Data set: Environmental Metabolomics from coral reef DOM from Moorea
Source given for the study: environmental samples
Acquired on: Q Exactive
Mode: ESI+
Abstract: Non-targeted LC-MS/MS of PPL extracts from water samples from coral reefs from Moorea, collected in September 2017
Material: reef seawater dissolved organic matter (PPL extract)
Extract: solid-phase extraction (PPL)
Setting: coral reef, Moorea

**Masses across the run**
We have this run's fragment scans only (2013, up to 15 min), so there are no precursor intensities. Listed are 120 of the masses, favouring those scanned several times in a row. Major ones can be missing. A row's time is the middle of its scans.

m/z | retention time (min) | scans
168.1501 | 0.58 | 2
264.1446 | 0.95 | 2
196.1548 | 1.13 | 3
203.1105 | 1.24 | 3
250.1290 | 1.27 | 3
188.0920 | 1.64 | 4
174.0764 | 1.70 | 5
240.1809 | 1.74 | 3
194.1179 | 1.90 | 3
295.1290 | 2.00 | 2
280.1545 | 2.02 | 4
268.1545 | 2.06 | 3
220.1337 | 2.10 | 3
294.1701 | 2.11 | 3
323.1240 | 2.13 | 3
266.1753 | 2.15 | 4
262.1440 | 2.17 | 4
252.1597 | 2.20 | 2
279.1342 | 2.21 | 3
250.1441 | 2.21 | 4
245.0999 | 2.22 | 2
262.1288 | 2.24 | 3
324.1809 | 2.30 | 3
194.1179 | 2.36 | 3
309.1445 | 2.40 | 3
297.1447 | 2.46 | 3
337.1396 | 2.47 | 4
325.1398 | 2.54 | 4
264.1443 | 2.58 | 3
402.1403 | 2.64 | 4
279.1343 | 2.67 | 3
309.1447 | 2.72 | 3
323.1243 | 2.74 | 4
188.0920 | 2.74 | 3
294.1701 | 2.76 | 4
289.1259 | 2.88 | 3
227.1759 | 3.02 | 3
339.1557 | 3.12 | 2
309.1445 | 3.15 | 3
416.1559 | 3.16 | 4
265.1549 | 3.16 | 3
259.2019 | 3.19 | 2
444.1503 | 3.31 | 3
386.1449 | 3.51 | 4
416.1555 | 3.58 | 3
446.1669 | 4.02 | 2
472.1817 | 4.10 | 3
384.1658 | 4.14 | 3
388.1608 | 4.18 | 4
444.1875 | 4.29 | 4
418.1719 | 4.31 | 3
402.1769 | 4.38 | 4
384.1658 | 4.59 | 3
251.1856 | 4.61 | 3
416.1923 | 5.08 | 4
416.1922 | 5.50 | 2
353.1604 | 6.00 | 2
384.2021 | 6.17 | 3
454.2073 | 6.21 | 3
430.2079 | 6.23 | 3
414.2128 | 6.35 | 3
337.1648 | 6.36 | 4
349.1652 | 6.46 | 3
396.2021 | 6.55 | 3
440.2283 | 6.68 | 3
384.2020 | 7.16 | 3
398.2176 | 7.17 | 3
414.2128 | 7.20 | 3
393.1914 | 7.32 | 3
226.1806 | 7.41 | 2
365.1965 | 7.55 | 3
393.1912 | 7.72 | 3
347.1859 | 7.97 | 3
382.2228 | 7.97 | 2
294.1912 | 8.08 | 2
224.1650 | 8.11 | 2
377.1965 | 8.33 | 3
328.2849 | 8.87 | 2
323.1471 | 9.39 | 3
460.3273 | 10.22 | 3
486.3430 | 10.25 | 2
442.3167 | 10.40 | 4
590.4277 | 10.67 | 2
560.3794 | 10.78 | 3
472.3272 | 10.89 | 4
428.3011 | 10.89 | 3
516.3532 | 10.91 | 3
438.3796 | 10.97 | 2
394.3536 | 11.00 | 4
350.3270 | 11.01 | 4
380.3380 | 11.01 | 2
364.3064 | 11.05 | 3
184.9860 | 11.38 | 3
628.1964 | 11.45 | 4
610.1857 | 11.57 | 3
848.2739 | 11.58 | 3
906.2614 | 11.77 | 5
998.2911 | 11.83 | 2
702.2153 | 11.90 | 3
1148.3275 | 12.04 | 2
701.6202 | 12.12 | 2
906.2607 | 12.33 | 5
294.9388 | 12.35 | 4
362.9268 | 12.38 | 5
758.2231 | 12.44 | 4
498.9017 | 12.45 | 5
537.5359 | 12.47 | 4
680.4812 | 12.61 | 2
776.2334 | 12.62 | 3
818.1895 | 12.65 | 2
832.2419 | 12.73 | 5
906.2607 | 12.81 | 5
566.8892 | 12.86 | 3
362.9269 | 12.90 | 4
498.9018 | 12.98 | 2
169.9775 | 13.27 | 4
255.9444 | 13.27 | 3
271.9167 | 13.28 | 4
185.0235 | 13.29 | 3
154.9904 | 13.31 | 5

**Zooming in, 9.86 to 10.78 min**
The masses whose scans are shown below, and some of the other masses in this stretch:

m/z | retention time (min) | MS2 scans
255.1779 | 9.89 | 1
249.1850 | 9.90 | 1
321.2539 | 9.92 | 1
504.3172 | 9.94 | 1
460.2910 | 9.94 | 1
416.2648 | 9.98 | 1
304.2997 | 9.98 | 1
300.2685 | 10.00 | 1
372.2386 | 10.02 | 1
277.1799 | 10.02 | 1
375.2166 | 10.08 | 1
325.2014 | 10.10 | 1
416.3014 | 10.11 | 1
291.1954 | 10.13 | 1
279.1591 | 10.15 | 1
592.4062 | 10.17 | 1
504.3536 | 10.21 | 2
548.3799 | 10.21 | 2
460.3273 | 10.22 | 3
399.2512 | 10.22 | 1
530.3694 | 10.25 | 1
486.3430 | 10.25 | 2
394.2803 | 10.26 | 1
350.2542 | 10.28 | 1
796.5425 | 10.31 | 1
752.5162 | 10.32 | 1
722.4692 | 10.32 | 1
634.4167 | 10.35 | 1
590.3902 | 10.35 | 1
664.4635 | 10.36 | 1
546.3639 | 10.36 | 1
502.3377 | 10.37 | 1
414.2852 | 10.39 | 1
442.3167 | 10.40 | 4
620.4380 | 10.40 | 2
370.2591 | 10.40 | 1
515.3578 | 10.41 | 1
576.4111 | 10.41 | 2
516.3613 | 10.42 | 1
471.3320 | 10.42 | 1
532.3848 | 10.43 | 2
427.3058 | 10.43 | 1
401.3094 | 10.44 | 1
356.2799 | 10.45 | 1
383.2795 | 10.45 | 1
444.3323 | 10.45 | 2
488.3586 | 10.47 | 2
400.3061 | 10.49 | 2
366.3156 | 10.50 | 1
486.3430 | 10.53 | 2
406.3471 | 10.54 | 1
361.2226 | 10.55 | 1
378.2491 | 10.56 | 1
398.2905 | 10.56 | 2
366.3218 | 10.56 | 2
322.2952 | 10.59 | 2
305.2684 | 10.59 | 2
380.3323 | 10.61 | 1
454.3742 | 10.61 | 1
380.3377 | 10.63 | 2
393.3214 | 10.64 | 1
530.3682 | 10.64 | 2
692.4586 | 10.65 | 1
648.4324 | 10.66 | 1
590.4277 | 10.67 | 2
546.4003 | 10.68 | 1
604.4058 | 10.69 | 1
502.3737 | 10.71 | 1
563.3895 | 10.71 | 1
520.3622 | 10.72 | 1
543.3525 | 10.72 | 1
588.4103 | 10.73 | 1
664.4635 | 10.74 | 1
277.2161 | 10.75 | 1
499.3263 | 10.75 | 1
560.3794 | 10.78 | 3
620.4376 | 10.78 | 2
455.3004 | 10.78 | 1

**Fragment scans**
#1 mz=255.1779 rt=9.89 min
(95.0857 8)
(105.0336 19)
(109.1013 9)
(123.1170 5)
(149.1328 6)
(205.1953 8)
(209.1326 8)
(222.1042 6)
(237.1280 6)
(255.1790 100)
By mass alone: 149.1328 C11H17+, 123.1170 C9H15+, 109.1013 C8H13+, 95.0857 C7H11+.

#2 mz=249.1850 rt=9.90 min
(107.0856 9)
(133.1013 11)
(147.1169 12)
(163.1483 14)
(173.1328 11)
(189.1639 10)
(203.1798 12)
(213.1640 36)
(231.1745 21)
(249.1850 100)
The ion is C16H25O2+.
Peak formulas, by exact mass: 249.1850 = precursor | 231.1745 = C16H23O+ loss of H2O | 213.1640 = C16H21+ loss of 2 H2O | 203.1798 = C15H23+ loss of CH2O2 | 189.1639 = C14H21+ loss of C2H4O2 | 173.1328 = C13H17+ loss of C3H8O2 | 163.1483 = C12H19+ loss of C4H6O2 | 147.1169 = C11H15+ | 133.1013 = C10H13+ | 107.0856 = C8H11+

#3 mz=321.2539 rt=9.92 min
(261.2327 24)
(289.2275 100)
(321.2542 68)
C19H33N2O2+; most likely C19H32N2O2 as [M+H]+. No structure assigned.
Peak formulas, by exact mass: 321.2542 = precursor | 289.2275 = C18H29N2O+ loss of CH4O | 261.2327 = C17H29N2+ loss of C2H4O2

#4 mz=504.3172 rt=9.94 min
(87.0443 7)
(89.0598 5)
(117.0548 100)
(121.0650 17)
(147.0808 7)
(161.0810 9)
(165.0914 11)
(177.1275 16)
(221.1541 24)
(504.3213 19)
C25H46NO9+; most likely C25H42O9 as [M+NH4]+. No structure assigned.
Peak formulas, by exact mass: 504.3213 = precursor | 221.1541 = C14H21O2+ | 177.1275 = C12H17O+ | 165.0914 = C10H13O2+ | 161.0810 = C7H13O4+ | 147.0808 = C10H11O+ | 121.0650 = C8H9O+ | 117.0548 = C5H9O3+ | 89.0598 = C4H9O2+ | 87.0443 = C4H7O2+

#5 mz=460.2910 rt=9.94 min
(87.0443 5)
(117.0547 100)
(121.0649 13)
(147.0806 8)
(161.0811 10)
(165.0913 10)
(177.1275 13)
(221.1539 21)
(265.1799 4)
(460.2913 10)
C23H42NO8+; most likely C23H38O8 as [M+NH4]+. No structure assigned. Class: Benzene and substituted derivatives.
Peak formulas, by exact mass: 460.2913 = precursor | 265.1799 = C16H25O3+ | 221.1539 = C14H21O2+ | 177.1275 = C12H17O+ | 165.0913 = C10H13O2+ | 161.0811 = C7H13O4+ | 147.0806 = C10H11O+ | 121.0649 = C8H9O+ | 117.0547 = C5H9O3+ | 87.0443 = C4H7O2+

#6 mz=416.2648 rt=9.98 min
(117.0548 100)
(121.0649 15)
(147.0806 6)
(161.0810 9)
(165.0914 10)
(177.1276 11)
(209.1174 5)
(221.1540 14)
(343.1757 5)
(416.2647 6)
C21H38NO7+; most likely C21H34O7 as [M+NH4]+. No structure assigned. Class: Phenol ethers.
Peak formulas, by exact mass: 416.2647 = precursor | 343.1757 = C17H27O7+ loss of C4H11N | 221.1540 = C14H21O2+ | 209.1174 = C12H17O3+ | 177.1276 = C12H17O+ | 165.0914 = C10H13O2+ | 161.0810 = C7H13O4+ | 147.0806 = C10H11O+ | 121.0649 = C8H9O+ | 117.0548 = C5H9O3+

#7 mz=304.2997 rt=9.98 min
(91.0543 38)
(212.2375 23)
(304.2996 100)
Benzododecinium, CCCCCCCCCCCC[N+](C)(C)Cc1ccccc1 or a close isomer (C21H38N, [M]+). Class: Benzene and substituted derivatives.
Peak formulas, by exact mass: 304.2996 = precursor | 212.2375 = C14H30N+ loss of C7H8 | 91.0543 = C7H7+

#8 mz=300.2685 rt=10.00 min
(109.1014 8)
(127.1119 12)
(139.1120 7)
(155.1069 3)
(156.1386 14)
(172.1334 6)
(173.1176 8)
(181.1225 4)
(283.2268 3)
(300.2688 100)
By mass alone: 109.1014 C8H13+.

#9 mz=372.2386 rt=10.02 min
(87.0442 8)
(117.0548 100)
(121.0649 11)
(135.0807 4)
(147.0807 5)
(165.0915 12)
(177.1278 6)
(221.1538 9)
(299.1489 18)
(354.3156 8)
C19H34NO6+; most likely C19H30O6 as [M+NH4]+. No structure assigned.
Peak formulas, by exact mass: 299.1489 = C15H23O6+ loss of C4H11N | 221.1538 = C14H21O2+ | 177.1278 = C12H17O+ | 165.0915 = C10H13O2+ | 147.0807 = C10H11O+ | 135.0807 = C9H11O+ | 121.0649 = C8H9O+ | 117.0548 = C5H9O3+ | 87.0442 = C4H7O2+

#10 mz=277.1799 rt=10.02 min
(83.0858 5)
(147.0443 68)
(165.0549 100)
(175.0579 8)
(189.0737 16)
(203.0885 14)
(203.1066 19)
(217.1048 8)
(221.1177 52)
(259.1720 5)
Tentatively 3,5-Di-tert-butyl-4-hydroxycinnamic acid, (E)-, CC(C)(C)c1cc(C=CC(=O)O)cc(C(C)(C)C)c1O (C17H24O3, [M+H]+).
Peak formulas, by exact mass: 221.1177 = C13H17O3+ loss of C4H8 | 203.1066 = C13H15O2+ loss of C4H10O | 165.0549 = C9H9O3+ | 147.0443 = C9H7O2+ | 83.0858 = C6H11+
Candidates for C17H24O3 [M+H]+, with the chance of each: 3,5-Di-tert-butyl-4-hydroxycinnamic acid, (E)-, CC(C)(C)c1cc(C=CC(=O)O)cc(C(C)(C)C)c1O 0.70 | none of these 0.30

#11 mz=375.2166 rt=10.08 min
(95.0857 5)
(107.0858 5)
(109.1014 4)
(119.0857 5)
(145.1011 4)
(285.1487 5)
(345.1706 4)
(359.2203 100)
Best ion formula, uncertain: C22H31O5+.

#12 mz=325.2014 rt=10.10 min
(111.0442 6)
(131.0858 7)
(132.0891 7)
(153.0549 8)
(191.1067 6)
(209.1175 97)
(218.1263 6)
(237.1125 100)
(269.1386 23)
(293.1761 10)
C18H29O5+; most likely C18H28O5 as [M+H]+. No structure assigned.
Peak formulas, by exact mass: 293.1761 = C17H25O4+ loss of CH4O | 269.1386 = C14H21O5+ loss of C4H8 | 237.1125 = C13H17O4+ loss of C5H12O | 209.1175 = C12H17O3+ | 191.1067 = C12H15O2+ | 153.0549 = C8H9O3+ | 131.0858 = C10H11+ | 111.0442 = C6H7O2+

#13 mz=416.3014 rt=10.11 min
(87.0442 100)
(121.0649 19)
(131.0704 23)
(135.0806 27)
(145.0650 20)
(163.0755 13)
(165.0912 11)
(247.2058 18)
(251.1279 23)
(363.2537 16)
Best ion formula, uncertain: C22H42NO6+.
Peak formulas, by exact mass: 363.2537 = C22H35O4+ loss of 2 H2O + NH3 | 165.0912 = C10H13O2+ | 163.0755 = C10H11O2+ | 145.0650 = C10H9O+ | 135.0806 = C9H11O+ | 131.0704 = C6H11O3+ | 121.0649 = C8H9O+ | 87.0442 = C4H7O2+

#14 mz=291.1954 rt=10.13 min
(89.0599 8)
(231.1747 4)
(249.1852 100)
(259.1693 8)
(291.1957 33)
The ion is C18H27O3+.
Peak formulas, by exact mass: 291.1957 = precursor | 259.1693 = C17H23O2+ loss of CH4O | 249.1852 = C16H25O2+ loss of C2H2O | 231.1747 = C16H23O+ loss of C2H4O2

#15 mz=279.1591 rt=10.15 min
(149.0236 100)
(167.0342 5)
C16H22O4, [M+H]+: Dibutyl phthalate or an isomer (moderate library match). CCCCOC(=O)c1ccccc1C(=O)OCCCC.
Peak formulas, by exact mass: 149.0236 = C8H5O3+

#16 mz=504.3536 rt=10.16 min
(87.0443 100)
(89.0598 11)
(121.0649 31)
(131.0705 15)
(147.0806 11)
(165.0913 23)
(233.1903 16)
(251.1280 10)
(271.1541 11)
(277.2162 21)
C26H50NO8+; most likely C26H46O8 as [M+NH4]+. No structure assigned.
Peak formulas, by exact mass: 277.2162 = C18H29O2+ | 271.1541 = C14H23O5+ | 251.1280 = C14H19O4+ | 233.1903 = C16H25O+ | 165.0913 = C10H13O2+ | 147.0806 = C10H11O+ | 131.0705 = C6H11O3+ | 121.0649 = C8H9O+ | 89.0598 = C4H9O2+ | 87.0443 = C4H7O2+

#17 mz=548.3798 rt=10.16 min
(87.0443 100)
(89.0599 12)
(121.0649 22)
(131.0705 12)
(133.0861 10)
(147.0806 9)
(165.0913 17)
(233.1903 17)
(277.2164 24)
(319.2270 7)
C28H54NO9+; most likely C28H50O9 as [M+NH4]+. No structure assigned.
Peak formulas, by exact mass: 277.2164 = C18H29O2+ | 233.1903 = C16H25O+ | 165.0913 = C10H13O2+ | 147.0806 = C10H11O+ | 133.0861 = C6H13O3+ | 131.0705 = C6H11O3+ | 121.0649 = C8H9O+ | 89.0599 = C4H9O2+ | 87.0443 = C4H7O2+

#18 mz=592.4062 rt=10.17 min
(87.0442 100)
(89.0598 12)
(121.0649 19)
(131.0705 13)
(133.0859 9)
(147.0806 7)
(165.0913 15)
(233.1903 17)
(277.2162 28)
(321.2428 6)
C30H58NO10+; most likely C30H54O10 as [M+NH4]+. No structure assigned.
Peak formulas, by exact mass: 321.2428 = C20H33O3+ | 277.2162 = C18H29O2+ | 233.1903 = C16H25O+ | 165.0913 = C10H13O2+ | 147.0806 = C10H11O+ | 133.0859 = C6H13O3+ | 131.0705 = C6H11O3+ | 121.0649 = C8H9O+ | 89.0598 = C4H9O2+ | 87.0442 = C4H7O2+

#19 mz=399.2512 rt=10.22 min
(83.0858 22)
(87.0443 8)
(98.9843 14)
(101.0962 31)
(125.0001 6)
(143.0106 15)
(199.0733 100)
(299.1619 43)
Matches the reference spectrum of Tri(butoxyethyl)phosphate. Formula C18H39O7P, ion [M+H]+, structure C(CCC)OCCOP(=O)(OCCOCCCC)OCCOCCCC.
Peak formulas, by exact mass: 299.1619 = C12H28O6P+ | 199.0733 = C6H16O5P+ | 143.0106 = C2H8O5P+ | 125.0001 = C2H6O4P+ | 101.0962 = C6H13O+ | 98.9843 = H4O4P+ | 83.0858 = C6H11+

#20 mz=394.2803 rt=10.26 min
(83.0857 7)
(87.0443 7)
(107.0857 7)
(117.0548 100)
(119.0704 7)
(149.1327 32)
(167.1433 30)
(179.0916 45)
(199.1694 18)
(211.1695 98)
C19H40NO7+; most likely C19H36O7 as [M+NH4]+. No structure assigned.
Peak formulas, by exact mass: 211.1695 = C13H23O2+ | 199.1694 = C12H23O2+ | 179.0916 = C7H15O5+ | 167.1433 = C11H19O+ | 149.1327 = C11H17+ | 119.0704 = C5H11O3+ | 117.0548 = C5H9O3+ | 107.0857 = C8H11+ | 87.0443 = C4H7O2+ | 83.0857 = C6H11+

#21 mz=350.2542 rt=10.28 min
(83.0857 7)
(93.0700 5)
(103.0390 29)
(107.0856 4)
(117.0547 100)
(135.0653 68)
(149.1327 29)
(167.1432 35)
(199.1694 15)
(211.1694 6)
C17H36NO6+; most likely C17H32O6 as [M+NH4]+. No structure assigned.
Peak formulas, by exact mass: 199.1694 = C12H23O2+ | 167.1432 = C11H19O+ | 149.1327 = C11H17+ | 135.0653 = C5H11O4+ | 117.0547 = C5H9O3+ | 107.0856 = C8H11+ | 103.0390 = C4H7O3+ | 93.0700 = C7H9+ | 83.0857 = C6H11+

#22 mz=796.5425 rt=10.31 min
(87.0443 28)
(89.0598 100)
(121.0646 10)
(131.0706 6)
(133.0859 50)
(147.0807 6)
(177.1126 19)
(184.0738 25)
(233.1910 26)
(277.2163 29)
C40H78NO14+; most likely C40H74O14 as [M+NH4]+. No structure assigned.
Peak formulas, by exact mass: 277.2163 = C18H29O2+ | 233.1910 = C16H25O+ | 177.1126 = C8H17O4+ | 147.0807 = C10H11O+ | 133.0859 = C6H13O3+ | 131.0706 = C6H11O3+ | 121.0646 = C8H9O+ | 89.0598 = C4H9O2+ | 87.0443 = C4H7O2+
Candidates for C40H74O14 [M+NH4]+, with the chance of each: Triton X-100.13, CC(C)(C)CC(C)(C)c1ccc(OCCOCCOCCOCCOCCOCCOCCOCCOCCOCCOCCOCCOCCO)cc1 0.49 | CCCCCCCCc1ccc(OCCOCCOCCOCCOCCOCCOCCOCCOCCOCCOCCOCCOCCO)cc1 0.22 | none of these 0.29

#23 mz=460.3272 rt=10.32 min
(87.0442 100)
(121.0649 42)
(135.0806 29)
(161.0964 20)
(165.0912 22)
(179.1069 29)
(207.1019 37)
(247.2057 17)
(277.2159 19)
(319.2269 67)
C24H46NO7+; most likely C24H42O7 as [M+NH4]+. No structure assigned.
Peak formulas, by exact mass: 247.2057 = C17H27O+ | 207.1019 = C12H15O3+ | 179.1069 = C11H15O2+ | 165.0912 = C10H13O2+ | 161.0964 = C11H13O+ | 135.0806 = C9H11O+ | 121.0649 = C8H9O+ | 87.0442 = C4H7O2+

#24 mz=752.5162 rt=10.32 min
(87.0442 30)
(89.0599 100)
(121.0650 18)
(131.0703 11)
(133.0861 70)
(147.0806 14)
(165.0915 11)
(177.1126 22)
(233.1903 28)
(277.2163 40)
Tentatively CC(C)(C)CC(C)(C)c1ccc(OCCOCCOCCOCCOCCOCCOCCOCCOCCOCCOCCOCCO)cc1 (C38H70O13, [M+NH4]+).
Peak formulas, by exact mass: 277.2163 = C18H29O2+ | 233.1903 = C16H25O+ | 177.1126 = C8H17O4+ | 165.0915 = C10H13O2+ | 147.0806 = C10H11O+ | 133.0861 = C6H13O3+ | 131.0703 = C6H11O3+ | 121.0650 = C8H9O+ | 89.0599 = C4H9O2+ | 87.0442 = C4H7O2+
Candidates for C38H70O13 [M+NH4]+, with the chance of each: CC(C)(C)CC(C)(C)c1ccc(OCCOCCOCCOCCOCCOCCOCCOCCOCCOCCOCCOCCO)cc1 0.59 | CCCCCCCCc1ccc(OCCOCCOCCOCCOCCOCCOCCOCCOCCOCCOCCOCCO)cc1 0.08 | none of these 0.33

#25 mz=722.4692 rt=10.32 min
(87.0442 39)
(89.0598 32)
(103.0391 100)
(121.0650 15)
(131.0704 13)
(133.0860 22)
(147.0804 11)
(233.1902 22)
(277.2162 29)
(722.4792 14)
C36H68NO13+; most likely C36H64O13 as [M+NH4]+. No structure assigned.
Peak formulas, by exact mass: 277.2162 = C18H29O2+ | 233.1902 = C16H25O+ | 147.0804 = C10H11O+ | 133.0860 = C6H13O3+ | 131.0704 = C6H11O3+ | 121.0650 = C8H9O+ | 103.0391 = C4H7O3+ | 89.0598 = C4H9O2+ | 87.0442 = C4H7O2+
Candidates for C36H64O13 [M+NH4]+, with the chance of each: CC(C)(C)CC(C)(C)c1ccc(OCCOCCOCCOCCOCCOCCOCCOCCOCCOCCOCC(=O)O)cc1 0.49 | CCCCCCCCc1ccc(OCCOCCOCCOCCOCCOCCOCCOCCOCCOCCOCC(=O)O)cc1 0.27 | none of these 0.24

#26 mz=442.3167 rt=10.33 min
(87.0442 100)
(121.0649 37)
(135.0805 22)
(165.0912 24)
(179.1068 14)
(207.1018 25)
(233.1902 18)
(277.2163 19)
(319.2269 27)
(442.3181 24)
C24H44NO6+; most likely C24H40O6 as [M+NH4]+. No structure assigned.
Peak formulas, by exact mass: 442.3181 = precursor | 277.2163 = C18H29O2+ | 233.1902 = C16H25O+ | 207.1018 = C12H15O3+ | 179.1068 = C11H15O2+ | 165.0912 = C10H13O2+ | 135.0805 = C9H11O+ | 121.0649 = C8H9O+ | 87.0442 = C4H7O2+

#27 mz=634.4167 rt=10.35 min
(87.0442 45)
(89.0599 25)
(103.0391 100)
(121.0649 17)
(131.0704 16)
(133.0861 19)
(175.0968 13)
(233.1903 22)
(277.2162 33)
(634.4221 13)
C32H60NO11+; most likely C32H56O11 as [M+NH4]+. No structure assigned.
Peak formulas, by exact mass: 634.4221 = precursor | 277.2162 = C18H29O2+ | 233.1903 = C16H25O+ | 175.0968 = C8H15O4+ | 133.0861 = C6H13O3+ | 131.0704 = C6H11O3+ | 121.0649 = C8H9O+ | 103.0391 = C4H7O3+ | 89.0599 = C4H9O2+ | 87.0442 = C4H7O2+
Candidates for C32H56O11 [M+NH4]+, with the chance of each: CC(C)(C)CC(C)(C)c1ccc(OCCOCCOCCOCCOCCOCCOCCOCCOCC(=O)O)cc1 (in silico) 0.09 | CCCCCCCCc1ccccc1OCCOCCOCCOCCOCCOCCOCCOCCOCC(=O)O 0.06 | CCCCCCCCc1ccc(OCCOCCOCCOCCOCCOCCOCCOCCOCC(=O)O)cc1 0.03 | none of these 0.82

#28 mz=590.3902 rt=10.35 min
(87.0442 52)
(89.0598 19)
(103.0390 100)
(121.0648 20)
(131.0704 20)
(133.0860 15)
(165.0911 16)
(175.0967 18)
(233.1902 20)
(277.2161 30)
C30H56NO10+; most likely C30H52O10 as [M+NH4]+. No structure assigned. Class: Benzene and substituted derivatives.
Peak formulas, by exact mass: 277.2161 = C18H29O2+ | 233.1902 = C16H25O+ | 175.0967 = C8H15O4+ | 165.0911 = C10H13O2+ | 133.0860 = C6H13O3+ | 131.0704 = C6H11O3+ | 121.0648 = C8H9O+ | 103.0390 = C4H7O3+ | 89.0598 = C4H9O2+ | 87.0442 = C4H7O2+
Candidates for C30H52O10 [M+NH4]+, with the chance of each: CC(C)(C)CC(C)(C)c1ccc(OCCOCCOCCOCCOCCOCCOCCOCC(=O)O)cc1 (in silico) 0.18 | CCCCCCCCc1ccc(OCCOCCOCCOCCOCCOCCOCCOCC(=O)O)cc1 0.07 | none of these 0.75

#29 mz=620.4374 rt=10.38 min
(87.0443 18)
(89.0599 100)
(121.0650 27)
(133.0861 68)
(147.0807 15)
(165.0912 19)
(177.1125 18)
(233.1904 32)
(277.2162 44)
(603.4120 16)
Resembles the [M+NH4]+ spectrum of Nonoxynol-9 (CCCCCCCCCc1ccc(OCCOCCOCCOCCOCCOCCOCCOCCOCCO)cc1, m/z 634.4525); the precursor differs by -CH2. Ion C32H62NO10+, neutral C32H58O10. Most simply one CH2 fewer (demethylated form or lower homolog), position undetermined. The scaffold is a hypothesis.
Peak formulas, by exact mass: 603.4120 = C32H59O10+ loss of NH3 | 277.2162 = C18H29O2+ | 233.1904 = C16H25O+ | 177.1125 = C8H17O4+ | 165.0912 = C10H13O2+ | 147.0807 = C10H11O+ | 133.0861 = C6H13O3+ | 121.0650 = C8H9O+ | 89.0599 = C4H9O2+ | 87.0443 = C4H7O2+

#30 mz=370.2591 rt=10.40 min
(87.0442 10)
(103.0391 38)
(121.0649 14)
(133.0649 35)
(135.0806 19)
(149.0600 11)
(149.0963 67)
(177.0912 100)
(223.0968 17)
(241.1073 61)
The ion is C20H36NO5+.
Peak formulas, by exact mass: 241.1073 = C12H17O5+ | 177.0912 = C11H13O2+ | 149.0963 = C10H13O+ | 149.0600 = C9H9O2+ | 135.0806 = C9H11O+ | 133.0649 = C9H9O+ | 121.0649 = C8H9O+ | 103.0391 = C4H7O3+ | 87.0442 = C4H7O2+

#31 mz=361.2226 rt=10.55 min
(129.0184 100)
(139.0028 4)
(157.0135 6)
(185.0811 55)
C18H32O7, seen as [M+H]+. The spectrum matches Tributyl citrate, CCCCOC(=O)CC(O)(CC(=O)OCCCC)C(=O)OCCCC (MSI level 2).
Peak formulas, by exact mass: 185.0811 = C9H13O4+ | 157.0135 = C6H5O5+ | 129.0184 = C5H5O4+

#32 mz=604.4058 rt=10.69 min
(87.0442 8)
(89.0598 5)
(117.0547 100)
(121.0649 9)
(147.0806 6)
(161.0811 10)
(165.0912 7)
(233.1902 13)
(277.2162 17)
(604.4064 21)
C31H58NO10+; most likely C31H54O10 as [M+NH4]+. No structure assigned.
Peak formulas, by exact mass: 604.4064 = precursor | 277.2162 = C18H29O2+ | 233.1902 = C16H25O+ | 165.0912 = C10H13O2+ | 161.0811 = C7H13O4+ | 147.0806 = C10H11O+ | 121.0649 = C8H9O+ | 117.0547 = C5H9O3+ | 89.0598 = C4H9O2+ | 87.0442 = C4H7O2+
Candidates for C31H54O10 [M+NH4]+, with the chance of each: COC(=O)COCCOCCOCCOCCOCCOCCOCCOc1ccc(C(C)(C)CC(C)(C)C)cc1 (in silico) 0.17 | CCCCCCCCc1ccc(OCCOCCOCCOCCOCCOCCOCCOCC(=O)OC)cc1 0.10 | none of these 0.73

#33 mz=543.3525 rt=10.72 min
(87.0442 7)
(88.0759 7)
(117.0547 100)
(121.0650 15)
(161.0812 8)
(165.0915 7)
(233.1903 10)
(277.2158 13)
[M+H]+ of C29H50O9; a weak lead is CCCCCCCCc1ccc(OCCOCCOCCOCCOCCOCCOCC(=O)OC)cc1 or something close to it.
Peak formulas, by exact mass: 277.2158 = C18H29O2+ | 233.1903 = C16H25O+ | 165.0915 = C10H13O2+ | 161.0812 = C7H13O4+ | 121.0650 = C8H9O+ | 117.0547 = C5H9O3+ | 87.0442 = C4H7O2+
Candidates for C29H50O9 [M+H]+, with the chance of each: CCCCCCCCc1ccc(OCCOCCOCCOCCOCCOCCOCC(=O)OC)cc1 0.18 | none of these 0.82

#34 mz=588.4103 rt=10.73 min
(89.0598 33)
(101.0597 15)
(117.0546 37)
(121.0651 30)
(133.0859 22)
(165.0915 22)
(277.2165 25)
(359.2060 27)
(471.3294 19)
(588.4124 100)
Tentative formulas, best first: C31H58NO9+, score 0.56. If C31H58NO9+: assigned product ions: 359.2060 C18H31O7+, 277.2165 C18H29O2+, 165.0915 C10H13O2+, 121.0651 C8H9O+, 117.0546 C5H9O3+, 101.0597 C5H9O2+.

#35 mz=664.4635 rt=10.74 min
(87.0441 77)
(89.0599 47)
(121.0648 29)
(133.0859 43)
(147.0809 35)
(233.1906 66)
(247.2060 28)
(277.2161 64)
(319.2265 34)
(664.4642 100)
Tentative formulas, best first: C34H66NO11+, score 0.78. If C34H66NO11+: assigned product ions: 319.2265 C20H31O3+, 277.2161 C18H29O2+, 247.2060 C17H27O+, 233.1906 C16H25O+, 147.0809 C10H11O+, 133.0859 C6H13O3+, 121.0648 C8H9O+, 89.0599 C4H9O2+, 87.0441 C4H7O2+.

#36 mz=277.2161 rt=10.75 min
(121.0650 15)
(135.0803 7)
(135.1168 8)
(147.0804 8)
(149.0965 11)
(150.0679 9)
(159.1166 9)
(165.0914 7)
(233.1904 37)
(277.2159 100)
Best ion formula, uncertain: C18H29O2+.
Peak formulas, by exact mass: 277.2159 = precursor | 233.1904 = C16H25O+ loss of C2H4O | 165.0914 = C10H13O2+ | 159.1166 = C12H15+ | 150.0679 = C9H10O2+• | 149.0965 = C10H13O+ | 147.0804 = C10H11O+ | 135.1168 = C10H15+ | 135.0803 = C9H11O+ | 121.0650 = C8H9O+

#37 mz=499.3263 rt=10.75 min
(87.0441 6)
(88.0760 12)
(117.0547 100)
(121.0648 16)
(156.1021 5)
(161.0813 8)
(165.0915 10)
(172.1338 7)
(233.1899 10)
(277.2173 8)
[M+H]+ of C27H46O8; a weak lead is CCCCCCCCc1ccc(OCCOCCOCCOCCOCCOCC(=O)OC)cc1 or something close to it.
Peak formulas, by exact mass: 277.2173 = C18H29O2+ | 233.1899 = C16H25O+ | 165.0915 = C10H13O2+ | 161.0813 = C7H13O4+ | 121.0648 = C8H9O+ | 117.0547 = C5H9O3+ | 87.0441 = C4H7O2+
Candidates for C27H46O8 [M+H]+, with the chance of each: CCCCCCCCc1ccc(OCCOCCOCCOCCOCCOCC(=O)OC)cc1 0.35 | CCCCCCCCc1ccc(OCCOCCOCCOCCOCCOCCC(=O)O)cc1 0.05 | none of these 0.60

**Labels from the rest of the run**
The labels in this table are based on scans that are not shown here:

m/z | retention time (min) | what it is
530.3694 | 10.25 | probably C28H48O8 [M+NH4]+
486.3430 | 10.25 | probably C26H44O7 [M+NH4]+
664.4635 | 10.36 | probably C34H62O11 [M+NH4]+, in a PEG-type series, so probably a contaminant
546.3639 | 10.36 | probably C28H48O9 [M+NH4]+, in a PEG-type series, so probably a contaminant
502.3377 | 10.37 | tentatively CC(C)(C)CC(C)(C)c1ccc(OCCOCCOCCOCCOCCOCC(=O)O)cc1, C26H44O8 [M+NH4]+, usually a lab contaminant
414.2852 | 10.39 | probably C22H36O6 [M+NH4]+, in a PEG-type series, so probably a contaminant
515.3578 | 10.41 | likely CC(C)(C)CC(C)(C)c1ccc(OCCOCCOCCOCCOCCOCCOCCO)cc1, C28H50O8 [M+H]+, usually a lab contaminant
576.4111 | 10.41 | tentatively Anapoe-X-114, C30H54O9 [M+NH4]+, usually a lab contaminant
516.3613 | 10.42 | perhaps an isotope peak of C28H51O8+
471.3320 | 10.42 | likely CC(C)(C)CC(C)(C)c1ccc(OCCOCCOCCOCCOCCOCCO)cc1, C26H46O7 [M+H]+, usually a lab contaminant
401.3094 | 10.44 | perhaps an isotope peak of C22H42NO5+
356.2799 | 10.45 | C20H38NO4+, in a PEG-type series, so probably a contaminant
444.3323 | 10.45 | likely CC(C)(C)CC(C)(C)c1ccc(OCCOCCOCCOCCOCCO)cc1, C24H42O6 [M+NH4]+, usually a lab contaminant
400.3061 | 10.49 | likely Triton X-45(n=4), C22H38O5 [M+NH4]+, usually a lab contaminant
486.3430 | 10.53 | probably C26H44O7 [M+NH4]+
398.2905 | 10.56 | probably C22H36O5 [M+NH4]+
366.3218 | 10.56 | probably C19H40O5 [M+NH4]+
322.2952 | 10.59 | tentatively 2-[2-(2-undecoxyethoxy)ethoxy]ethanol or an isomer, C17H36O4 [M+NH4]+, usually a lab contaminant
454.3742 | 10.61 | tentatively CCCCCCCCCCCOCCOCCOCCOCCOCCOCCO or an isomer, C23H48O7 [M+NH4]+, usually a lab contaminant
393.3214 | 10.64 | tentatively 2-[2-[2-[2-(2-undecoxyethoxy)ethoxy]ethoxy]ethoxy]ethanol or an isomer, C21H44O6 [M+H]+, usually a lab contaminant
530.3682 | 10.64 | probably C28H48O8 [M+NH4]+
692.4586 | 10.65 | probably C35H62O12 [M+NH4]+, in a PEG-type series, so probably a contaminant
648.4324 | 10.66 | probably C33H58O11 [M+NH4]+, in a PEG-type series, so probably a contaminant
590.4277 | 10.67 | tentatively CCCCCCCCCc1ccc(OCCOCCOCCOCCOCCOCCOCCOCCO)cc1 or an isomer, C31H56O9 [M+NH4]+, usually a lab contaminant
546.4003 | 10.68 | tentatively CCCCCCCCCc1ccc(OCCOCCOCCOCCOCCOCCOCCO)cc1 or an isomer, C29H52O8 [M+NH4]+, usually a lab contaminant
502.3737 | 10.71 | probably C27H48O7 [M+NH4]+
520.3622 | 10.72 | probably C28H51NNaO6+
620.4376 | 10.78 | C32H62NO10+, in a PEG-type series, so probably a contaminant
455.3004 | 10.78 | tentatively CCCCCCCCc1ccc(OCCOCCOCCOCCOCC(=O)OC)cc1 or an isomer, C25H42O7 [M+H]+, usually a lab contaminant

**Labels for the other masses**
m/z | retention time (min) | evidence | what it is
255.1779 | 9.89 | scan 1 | no label
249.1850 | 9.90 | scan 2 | C16H25O2+
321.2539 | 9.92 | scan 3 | probably C19H32N2O2 [M+H]+
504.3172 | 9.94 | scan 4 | probably C25H42O9 [M+NH4]+
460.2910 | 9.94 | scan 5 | probably C23H38O8 [M+NH4]+
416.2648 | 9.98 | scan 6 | probably C21H34O7 [M+NH4]+
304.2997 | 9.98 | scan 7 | Benzododecinium or an isomer, C21H38N [M]+, usually a lab contaminant
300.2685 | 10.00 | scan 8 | no label
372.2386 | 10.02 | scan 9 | probably C19H30O6 [M+NH4]+
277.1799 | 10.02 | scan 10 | tentatively 3,5-Di-tert-butyl-4-hydroxycinnamic acid, (E)-, C17H24O3 [M+H]+, usually a lab contaminant
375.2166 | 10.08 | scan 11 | tentatively C22H31O5+
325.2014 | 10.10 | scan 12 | probably C18H28O5 [M+H]+
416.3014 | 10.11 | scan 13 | tentatively C22H42NO6+, in a PEG-type series, so probably a contaminant
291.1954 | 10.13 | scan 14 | C18H27O3+
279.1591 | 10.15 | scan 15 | tentatively Dibutyl phthalate or an isomer, C16H22O4 [M+H]+, usually a lab contaminant
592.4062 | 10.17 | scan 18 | probably C30H54O10 [M+NH4]+, in a PEG-type series, so probably a contaminant
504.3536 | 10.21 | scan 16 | probably C26H46O8 [M+NH4]+, in a PEG-type series, so probably a contaminant
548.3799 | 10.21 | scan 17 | probably C28H50O9 [M+NH4]+, in a PEG-type series, so probably a contaminant
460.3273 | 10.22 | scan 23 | probably C24H42O7 [M+NH4]+, in a PEG-type series, so probably a contaminant
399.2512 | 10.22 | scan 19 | putatively Tri(butoxyethyl)phosphate, C18H39O7P [M+H]+, usually a lab contaminant
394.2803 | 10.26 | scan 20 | probably C19H36O7 [M+NH4]+
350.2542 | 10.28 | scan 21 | probably C17H32O6 [M+NH4]+
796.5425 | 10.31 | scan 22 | probably C40H74O14 [M+NH4]+, in a PEG-type series, so probably a contaminant
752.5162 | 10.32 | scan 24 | tentatively CC(C)(C)CC(C)(C)c1ccc(OCCOCCOCCOCCOCCOCCOCCOCCOCCOCCOCCOCCO)cc1, C38H70O13 [M+NH4]+, usually a lab contaminant
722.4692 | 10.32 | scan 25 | probably C36H64O13 [M+NH4]+
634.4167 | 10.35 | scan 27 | probably C32H56O11 [M+NH4]+, in a PEG-type series, so probably a contaminant
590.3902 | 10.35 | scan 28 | probably C30H52O10 [M+NH4]+, in a PEG-type series, so probably a contaminant
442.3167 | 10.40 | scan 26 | probably C24H40O6 [M+NH4]+
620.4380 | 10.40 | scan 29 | probably C32H58O10 [M+NH4]+, in a PEG-type series, so probably a contaminant
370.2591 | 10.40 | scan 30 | C20H36NO5+, in a PEG-type series, so probably a contaminant
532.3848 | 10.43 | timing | probably [M+NH4]+ of the molecule that gives 515.3578 (C28H50O8), usually a lab contaminant
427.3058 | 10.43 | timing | probably [M+H]+ of the molecule that gives 444.3323 (likely CC(C)(C)CC(C)(C)c1ccc(OCCOCCOCCOCCOCCO)cc1), usually a lab contaminant
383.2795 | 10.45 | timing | probably [M+H]+ of the molecule that gives 400.3061 (likely Triton X-45(n=4)), usually a lab contaminant
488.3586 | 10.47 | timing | probably [M+NH4]+ of the molecule that gives 471.3320 (C26H46O7), usually a lab contaminant
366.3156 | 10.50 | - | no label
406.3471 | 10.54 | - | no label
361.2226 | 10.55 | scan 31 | putatively Tributyl citrate, C18H32O7 [M+H]+, usually a lab contaminant
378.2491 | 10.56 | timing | probably [M+NH4]+ of the molecule that gives 361.2226 (putatively Tributyl citrate), usually a lab contaminant
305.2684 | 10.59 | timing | probably [M+H]+ of the molecule that gives 322.2952 (tentatively 2-[2-(2-undecoxyethoxy)ethoxy]ethanol or an isomer), usually a lab contaminant
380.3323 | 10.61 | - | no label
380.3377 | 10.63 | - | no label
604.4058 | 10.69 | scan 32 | probably C31H54O10 [M+NH4]+, in a PEG-type series, so probably a contaminant
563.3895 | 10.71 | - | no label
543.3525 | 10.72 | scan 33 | tentatively CCCCCCCCc1ccc(OCCOCCOCCOCCOCCOCCOCC(=O)OC)cc1 or an isomer, C29H50O9 [M+H]+, usually a lab contaminant
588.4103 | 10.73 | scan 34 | no label
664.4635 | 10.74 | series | probably a PEG-type polymer or detergent, in a series with steps of C2H4O
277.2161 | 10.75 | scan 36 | tentatively C18H29O2+
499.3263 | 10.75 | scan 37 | tentatively CCCCCCCCc1ccc(OCCOCCOCCOCCOCCOCC(=O)OC)cc1 or an isomer, C27H46O8 [M+H]+, usually a lab contaminant
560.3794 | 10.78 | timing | probably [M+NH4]+ of the molecule that gives 543.3525 (C29H50O9), usually a lab contaminant

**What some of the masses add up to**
- At 10.41 min, 2 masses probably come from one molecule, likely CC(C)(C)CC(C)(C)c1ccc(OCCOCCOCCOCCOCCOCCOCCO)cc1 (C28H50O8), usually a lab contaminant: 515.3578 [M+H]+ and 532.3848 [M+NH4]+.
- At 10.42 min, 2 masses probably come from one molecule, likely CC(C)(C)CC(C)(C)c1ccc(OCCOCCOCCOCCOCCOCCO)cc1 (C26H46O7), usually a lab contaminant: 471.3320 [M+H]+ and 488.3586 [M+NH4]+.
- At 10.45 min, 2 masses probably come from one molecule, likely CC(C)(C)CC(C)(C)c1ccc(OCCOCCOCCOCCOCCO)cc1 (C24H42O6), usually a lab contaminant: 444.3323 [M+NH4]+ and 427.3058 [M+H]+.
- At 10.49 min, 2 masses probably come from one molecule, likely Triton X-45(n=4) (C22H38O5), usually a lab contaminant: 400.3061 [M+NH4]+ and 383.2795 [M+H]+.
- At 10.55 min, 2 masses probably come from one molecule, putatively Tributyl citrate (C18H32O7), usually a lab contaminant: 361.2226 [M+H]+ and 378.2491 [M+NH4]+.
- At 10.59 min, 2 masses probably come from one molecule, tentatively 2-[2-(2-undecoxyethoxy)ethoxy]ethanol or an isomer (C17H36O4), usually a lab contaminant: 322.2952 [M+NH4]+ and 305.2684 [M+H]+.
- At 10.72 min, 2 masses probably come from one molecule, tentatively CCCCCCCCc1ccc(OCCOCCOCCOCCOCCOCCOCC(=O)OC)cc1 or an isomer (C29H50O9), usually a lab contaminant: 543.3525 [M+H]+ and 560.3794 [M+NH4]+.